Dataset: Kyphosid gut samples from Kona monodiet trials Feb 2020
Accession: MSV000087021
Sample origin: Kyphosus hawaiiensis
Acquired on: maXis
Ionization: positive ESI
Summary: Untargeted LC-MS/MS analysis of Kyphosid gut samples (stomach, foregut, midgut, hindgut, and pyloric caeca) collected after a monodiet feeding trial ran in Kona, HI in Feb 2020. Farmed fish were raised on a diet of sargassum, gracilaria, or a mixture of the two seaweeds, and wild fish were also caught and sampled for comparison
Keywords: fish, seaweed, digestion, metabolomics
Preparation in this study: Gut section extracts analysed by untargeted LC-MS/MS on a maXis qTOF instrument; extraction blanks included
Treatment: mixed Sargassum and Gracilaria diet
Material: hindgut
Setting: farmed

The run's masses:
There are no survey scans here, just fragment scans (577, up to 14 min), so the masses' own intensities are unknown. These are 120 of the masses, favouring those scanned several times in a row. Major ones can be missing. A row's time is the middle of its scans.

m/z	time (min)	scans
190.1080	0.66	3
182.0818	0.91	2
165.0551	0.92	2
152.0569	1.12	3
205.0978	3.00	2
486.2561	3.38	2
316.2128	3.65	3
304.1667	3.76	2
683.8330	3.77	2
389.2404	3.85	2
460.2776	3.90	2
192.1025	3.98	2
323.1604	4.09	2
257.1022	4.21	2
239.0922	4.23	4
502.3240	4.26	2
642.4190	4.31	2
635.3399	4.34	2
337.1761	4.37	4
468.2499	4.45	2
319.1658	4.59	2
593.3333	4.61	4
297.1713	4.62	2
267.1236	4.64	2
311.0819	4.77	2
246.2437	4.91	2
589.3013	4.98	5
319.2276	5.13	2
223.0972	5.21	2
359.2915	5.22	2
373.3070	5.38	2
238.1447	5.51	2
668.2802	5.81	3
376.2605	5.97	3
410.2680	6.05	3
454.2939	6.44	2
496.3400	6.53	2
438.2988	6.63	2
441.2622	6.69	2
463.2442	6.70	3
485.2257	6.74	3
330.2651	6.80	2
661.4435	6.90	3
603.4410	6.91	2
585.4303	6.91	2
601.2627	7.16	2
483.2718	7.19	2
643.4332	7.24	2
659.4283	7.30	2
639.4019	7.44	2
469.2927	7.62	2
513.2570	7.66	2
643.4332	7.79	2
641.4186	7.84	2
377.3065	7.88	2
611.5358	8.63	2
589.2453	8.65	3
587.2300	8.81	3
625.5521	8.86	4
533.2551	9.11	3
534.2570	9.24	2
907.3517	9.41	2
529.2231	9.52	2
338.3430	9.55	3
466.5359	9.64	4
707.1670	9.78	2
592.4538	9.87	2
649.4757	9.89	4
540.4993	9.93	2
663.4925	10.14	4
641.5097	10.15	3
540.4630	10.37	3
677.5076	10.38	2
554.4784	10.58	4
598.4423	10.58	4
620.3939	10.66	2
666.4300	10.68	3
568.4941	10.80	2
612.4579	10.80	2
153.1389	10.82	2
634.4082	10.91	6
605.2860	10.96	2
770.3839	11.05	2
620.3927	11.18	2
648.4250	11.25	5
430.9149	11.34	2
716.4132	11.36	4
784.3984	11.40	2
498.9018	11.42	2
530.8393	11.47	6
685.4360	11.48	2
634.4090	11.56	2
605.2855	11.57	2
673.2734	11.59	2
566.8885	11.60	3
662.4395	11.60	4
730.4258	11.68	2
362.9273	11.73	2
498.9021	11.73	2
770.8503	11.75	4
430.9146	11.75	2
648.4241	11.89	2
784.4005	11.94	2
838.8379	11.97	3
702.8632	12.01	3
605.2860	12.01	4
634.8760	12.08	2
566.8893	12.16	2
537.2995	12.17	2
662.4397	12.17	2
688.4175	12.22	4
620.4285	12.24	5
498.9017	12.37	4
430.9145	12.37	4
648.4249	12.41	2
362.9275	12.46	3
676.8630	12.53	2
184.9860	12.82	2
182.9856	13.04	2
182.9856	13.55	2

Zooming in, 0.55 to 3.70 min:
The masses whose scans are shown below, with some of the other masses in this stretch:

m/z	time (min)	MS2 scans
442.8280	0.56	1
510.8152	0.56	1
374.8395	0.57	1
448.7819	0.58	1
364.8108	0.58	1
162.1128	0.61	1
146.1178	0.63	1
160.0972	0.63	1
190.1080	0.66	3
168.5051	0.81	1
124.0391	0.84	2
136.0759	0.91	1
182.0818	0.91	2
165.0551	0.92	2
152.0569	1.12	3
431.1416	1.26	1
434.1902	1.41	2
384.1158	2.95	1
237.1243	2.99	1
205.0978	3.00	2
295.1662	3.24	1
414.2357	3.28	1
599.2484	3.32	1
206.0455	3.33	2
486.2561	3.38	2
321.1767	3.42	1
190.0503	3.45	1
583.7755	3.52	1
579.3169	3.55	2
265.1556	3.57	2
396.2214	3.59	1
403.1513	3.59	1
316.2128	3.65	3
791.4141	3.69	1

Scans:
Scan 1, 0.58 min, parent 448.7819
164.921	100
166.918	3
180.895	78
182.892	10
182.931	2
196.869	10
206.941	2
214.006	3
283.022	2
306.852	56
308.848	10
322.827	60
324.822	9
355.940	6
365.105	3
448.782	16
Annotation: Reads as inorganic or metal-containing ion.

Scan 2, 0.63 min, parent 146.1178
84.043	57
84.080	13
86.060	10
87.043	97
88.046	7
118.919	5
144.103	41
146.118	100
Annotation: Assigned product ions: 87.043 C4H7O2+, 86.060 C4H8NO+, 84.080 C5H10N+. Composition C7H16NO2+; not identified further.

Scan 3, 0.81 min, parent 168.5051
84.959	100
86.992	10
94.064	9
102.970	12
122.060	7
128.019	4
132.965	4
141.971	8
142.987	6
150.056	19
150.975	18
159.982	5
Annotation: Reads as inorganic or metal-containing ion.

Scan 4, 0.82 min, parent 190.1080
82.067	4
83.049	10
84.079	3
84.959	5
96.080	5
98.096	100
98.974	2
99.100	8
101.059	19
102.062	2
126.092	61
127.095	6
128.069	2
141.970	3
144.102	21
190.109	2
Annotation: Assigned product ions: 144.102 C7H14NO2+, 126.092 C7H12NO+, 98.096 C6H12N+. Composition C8H16NO4+; not identified further. Likely class: Carboxylic acids and derivatives.

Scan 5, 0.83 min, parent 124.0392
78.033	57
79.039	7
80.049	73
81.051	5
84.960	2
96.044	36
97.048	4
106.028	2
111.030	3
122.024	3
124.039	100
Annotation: Neutral losses: H2O (water) to 106.028, CO (carbon monoxide) to 96.044, CO2 (carbon dioxide) to 80.049. [M+H]+, C6H5NO2, O=C(O)c1cccnc1, nicotinic acid [level 2] Could also be Isonicotinic acid (O=C(O)c1ccncc1). Class: Pyridines and derivatives.

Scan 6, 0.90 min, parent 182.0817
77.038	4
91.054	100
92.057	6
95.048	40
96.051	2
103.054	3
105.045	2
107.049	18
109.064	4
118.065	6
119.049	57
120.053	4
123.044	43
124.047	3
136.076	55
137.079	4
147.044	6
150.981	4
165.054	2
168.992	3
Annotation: Assigned ions: 136.076 C8H10NO+, 123.044 C7H7O2+, 119.049 C8H7O+, 107.049 C7H7O+, 95.048 C6H7O+, 91.054 C7H7+. Level 2: Tyrosine | C9H11NO3 | [M+H]+ | NC(Cc1ccc(O)cc1)C(=O)O. Class: Organic acids and derivatives / Carboxylic acids and derivatives.

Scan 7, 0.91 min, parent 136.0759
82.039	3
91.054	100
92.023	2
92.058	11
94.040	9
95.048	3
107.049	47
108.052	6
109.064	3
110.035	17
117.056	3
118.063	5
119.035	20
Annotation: Composition C8H10NO+; not identified further. Possibly formed in the source.

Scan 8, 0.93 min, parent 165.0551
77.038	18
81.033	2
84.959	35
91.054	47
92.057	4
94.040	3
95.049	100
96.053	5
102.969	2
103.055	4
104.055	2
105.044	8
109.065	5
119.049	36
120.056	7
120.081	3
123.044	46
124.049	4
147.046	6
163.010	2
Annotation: Comes out with scan 6, and together they fit one molecule, C9H11NO3, as [M+H]+ there and [M+H-NH3]+ here. That would make the ion C9H9O3+.

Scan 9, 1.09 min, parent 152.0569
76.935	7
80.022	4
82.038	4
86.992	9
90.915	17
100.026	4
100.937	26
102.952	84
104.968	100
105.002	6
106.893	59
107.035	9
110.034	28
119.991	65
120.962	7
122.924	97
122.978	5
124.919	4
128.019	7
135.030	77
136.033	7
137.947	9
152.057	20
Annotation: Losses from the precursor: NH3 to 135.030. Composition C5H6N5O+; not identified further. A better scan would help confirm this. Some main peaks are unassigned, so the spectrum may be mixed.

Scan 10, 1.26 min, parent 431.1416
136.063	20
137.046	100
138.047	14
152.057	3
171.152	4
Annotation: Ion C16H23N4O10+, likely [M+H]+ of C16H22N4O10; structure open.

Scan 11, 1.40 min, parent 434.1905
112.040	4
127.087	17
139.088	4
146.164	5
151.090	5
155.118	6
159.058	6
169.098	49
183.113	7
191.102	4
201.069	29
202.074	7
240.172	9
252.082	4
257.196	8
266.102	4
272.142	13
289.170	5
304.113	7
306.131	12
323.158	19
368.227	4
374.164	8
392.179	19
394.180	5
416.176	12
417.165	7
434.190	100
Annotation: Losses from the precursor: C2H2O to 392.179. Assigned product ions: 392.179 C15H30N5O3S2+, 323.158 C12H27N4O2S2+, 169.098 C8H13N2O2+. Ion C17H32N5O4S2+, likely [M+H]+ of C17H31N5O4S2; structure open.

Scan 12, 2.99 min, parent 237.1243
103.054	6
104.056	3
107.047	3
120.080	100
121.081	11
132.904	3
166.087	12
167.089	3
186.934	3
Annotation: Ion C12H17N2O3+, likely [M+H]+ of C12H16N2O3; structure open. Likely class: Carboxylic acids and derivatives. A better scan would help confirm this.
Chance of each structure for C12H16N2O3 [M+H]+:
Ala-phe, CC(N)C(=O)NC(Cc1ccccc1)C(=O)O 28%
beta-Ala-Phe, NCCC(=O)NC(Cc1ccccc1)C(=O)O 6%
not listed 66%

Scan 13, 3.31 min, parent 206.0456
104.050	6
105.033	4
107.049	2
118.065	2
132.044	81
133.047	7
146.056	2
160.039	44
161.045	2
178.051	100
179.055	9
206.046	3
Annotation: Assigned product ions: 178.051 C9H8NO3+, 160.039 C9H6NO2+, 132.044 C8H6NO+. Putatively xanthurenic acid (C10H7NO4, [M+H]+): O=C(O)c1cc(=O)c2cccc(O)c2[nH]1. (Organoheterocyclic compounds > Quinolines and derivatives)

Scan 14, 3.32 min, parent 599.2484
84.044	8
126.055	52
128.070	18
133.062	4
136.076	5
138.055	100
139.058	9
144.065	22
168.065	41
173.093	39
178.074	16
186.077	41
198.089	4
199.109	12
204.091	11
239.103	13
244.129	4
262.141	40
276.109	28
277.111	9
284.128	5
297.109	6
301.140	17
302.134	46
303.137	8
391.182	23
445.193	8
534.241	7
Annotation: Low-mass fragments fit 144.065 C6H10NO3+, 138.055 C7H8NO2+, 136.076 C8H10NO+, 126.055 C6H8NO2+, 84.044 C4H6NO+.

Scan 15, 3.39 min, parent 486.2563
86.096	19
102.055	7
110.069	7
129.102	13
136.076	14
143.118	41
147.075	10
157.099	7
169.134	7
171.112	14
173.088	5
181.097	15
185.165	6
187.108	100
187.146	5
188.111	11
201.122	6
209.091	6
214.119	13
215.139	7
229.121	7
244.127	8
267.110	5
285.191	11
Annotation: Best ion formula, uncertain: C21H36N5O8+. Another ion of the same compound would help confirm this.

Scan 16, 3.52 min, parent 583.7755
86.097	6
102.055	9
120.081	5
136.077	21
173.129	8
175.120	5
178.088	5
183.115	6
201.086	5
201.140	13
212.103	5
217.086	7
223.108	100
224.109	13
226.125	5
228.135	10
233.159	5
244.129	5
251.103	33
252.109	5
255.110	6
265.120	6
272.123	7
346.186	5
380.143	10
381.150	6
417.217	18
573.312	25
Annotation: Low-mass fragments fit 102.055 C4H8NO2+, 86.097 C5H12N+.

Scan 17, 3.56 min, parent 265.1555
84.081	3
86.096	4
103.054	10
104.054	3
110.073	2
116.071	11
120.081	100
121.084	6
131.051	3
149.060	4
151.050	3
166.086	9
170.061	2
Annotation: Assigned ions: 166.086 C9H12NO2+, 120.081 C8H10N+, 116.071 C5H10NO2+, 103.054 C8H7+. Ion C14H21N2O3+, likely [M+H]+ of C14H20N2O3; structure open. Likely class: Carboxylic acids and derivatives.

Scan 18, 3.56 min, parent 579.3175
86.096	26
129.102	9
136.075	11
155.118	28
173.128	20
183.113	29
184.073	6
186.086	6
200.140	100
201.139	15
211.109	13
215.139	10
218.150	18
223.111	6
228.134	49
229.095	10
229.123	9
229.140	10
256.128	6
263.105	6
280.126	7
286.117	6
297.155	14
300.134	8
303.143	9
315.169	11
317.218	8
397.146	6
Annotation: Low-mass fragments fit 173.128 C8H17N2O2+, 155.118 C8H15N2O+, 129.102 C6H13N2O+, 86.096 C5H12N+.

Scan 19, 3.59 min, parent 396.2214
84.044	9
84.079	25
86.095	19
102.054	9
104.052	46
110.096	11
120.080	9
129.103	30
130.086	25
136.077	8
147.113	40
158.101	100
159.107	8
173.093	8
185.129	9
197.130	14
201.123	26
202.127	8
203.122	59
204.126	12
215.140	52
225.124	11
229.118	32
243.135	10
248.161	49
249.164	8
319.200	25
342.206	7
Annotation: Low-mass fragments fit 129.103 C6H13N2O+, 120.080 C8H10N+, 110.096 C7H12N+, 84.044 C4H6NO+.

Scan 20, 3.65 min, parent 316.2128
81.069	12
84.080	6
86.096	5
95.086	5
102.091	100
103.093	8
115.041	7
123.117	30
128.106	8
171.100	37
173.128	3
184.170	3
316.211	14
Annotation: Assigned ions: 128.106 C7H14NO+, 123.117 C9H15+, 102.091 C5H12NO+, 81.069 C6H9+. Ion C16H30NO5+, likely [M+H]+ of C16H29NO5; structure open. Likely class: Fatty Acyls.
Chance of each structure for C16H29NO5 [M+H]+:
COC(=O)CCC(=O)OCCN1C(C)(C)CC(O)CC1(C)C 11%
CC1(C)CC(OC(=O)CCCC(=O)O)CC(C)(C)N1CCO (in silico) 3%
COC(=O)CCC(=O)OC1CC(C)(C)N(CCO)C(C)(C)C1 (in silico) 3%
not listed 83%

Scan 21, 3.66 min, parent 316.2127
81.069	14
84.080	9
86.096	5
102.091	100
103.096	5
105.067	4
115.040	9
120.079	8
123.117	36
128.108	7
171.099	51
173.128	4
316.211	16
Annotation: Fragments: 128.108 C7H14NO+, 123.117 C9H15+, 115.040 C5H7O3+, 102.091 C5H12NO+, 86.096 C5H12N+, 81.069 C6H9+. Ion C16H30NO5+, likely [M+H]+ of C16H29NO5; structure open.
Chance of each structure for C16H29NO5 [M+H]+:
COC(=O)CCC(=O)OCCN1C(C)(C)CC(O)CC1(C)C 11%
CC1(C)CC(OC(=O)CCCC(=O)O)CC(C)(C)N1CCO (in silico) 3%
COC(=O)CCC(=O)OC1CC(C)(C)N(CCO)C(C)(C)C1 (in silico) 3%
not listed 83%

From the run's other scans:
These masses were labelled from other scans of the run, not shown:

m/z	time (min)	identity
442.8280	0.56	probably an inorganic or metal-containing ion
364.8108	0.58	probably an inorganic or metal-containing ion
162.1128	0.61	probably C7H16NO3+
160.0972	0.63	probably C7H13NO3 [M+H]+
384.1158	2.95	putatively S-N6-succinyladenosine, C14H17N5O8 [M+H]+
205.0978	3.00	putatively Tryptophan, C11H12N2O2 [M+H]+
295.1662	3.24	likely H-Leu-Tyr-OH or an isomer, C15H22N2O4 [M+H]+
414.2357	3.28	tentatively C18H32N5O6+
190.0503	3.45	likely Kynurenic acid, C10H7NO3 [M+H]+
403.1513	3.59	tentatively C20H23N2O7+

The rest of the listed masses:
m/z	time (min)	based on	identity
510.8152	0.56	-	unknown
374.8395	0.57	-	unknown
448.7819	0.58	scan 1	probably an inorganic or metal-containing ion
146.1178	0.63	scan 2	C7H16NO2+
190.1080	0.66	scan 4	C8H16NO4+
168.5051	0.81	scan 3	probably an inorganic or metal-containing ion
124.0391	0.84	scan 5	putatively nicotinic acid or an isomer, C6H5NO2 [M+H]+
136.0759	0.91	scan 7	probably C8H10NO+
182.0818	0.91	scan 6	putatively Tyrosine, C9H11NO3 [M+H]+
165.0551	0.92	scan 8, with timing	probably [M+H-NH3]+ of the molecule that gives 182.0818 (putatively Tyrosine)
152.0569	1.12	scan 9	probably C5H6N5O+ (the spectrum may be mixed)
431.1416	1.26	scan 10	probably C16H22N4O10 [M+H]+
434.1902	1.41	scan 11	probably C17H31N5O4S2 [M+H]+
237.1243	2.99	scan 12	probably C12H16N2O3 [M+H]+
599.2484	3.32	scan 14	unknown
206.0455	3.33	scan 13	putatively xanthurenic acid, C10H7NO4 [M+H]+
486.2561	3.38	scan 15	tentatively C21H36N5O8+
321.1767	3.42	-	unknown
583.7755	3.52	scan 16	unknown
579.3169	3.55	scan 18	unknown
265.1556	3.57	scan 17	probably C14H20N2O3 [M+H]+
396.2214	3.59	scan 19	unknown
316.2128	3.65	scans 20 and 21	probably C16H29NO5 [M+H]+
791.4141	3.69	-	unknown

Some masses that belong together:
- At 0.91 min, 2 masses probably come from one molecule, putatively Tyrosine (C9H11NO3): 182.0818 [M+H]+ and 165.0551 [M+H-NH3]+.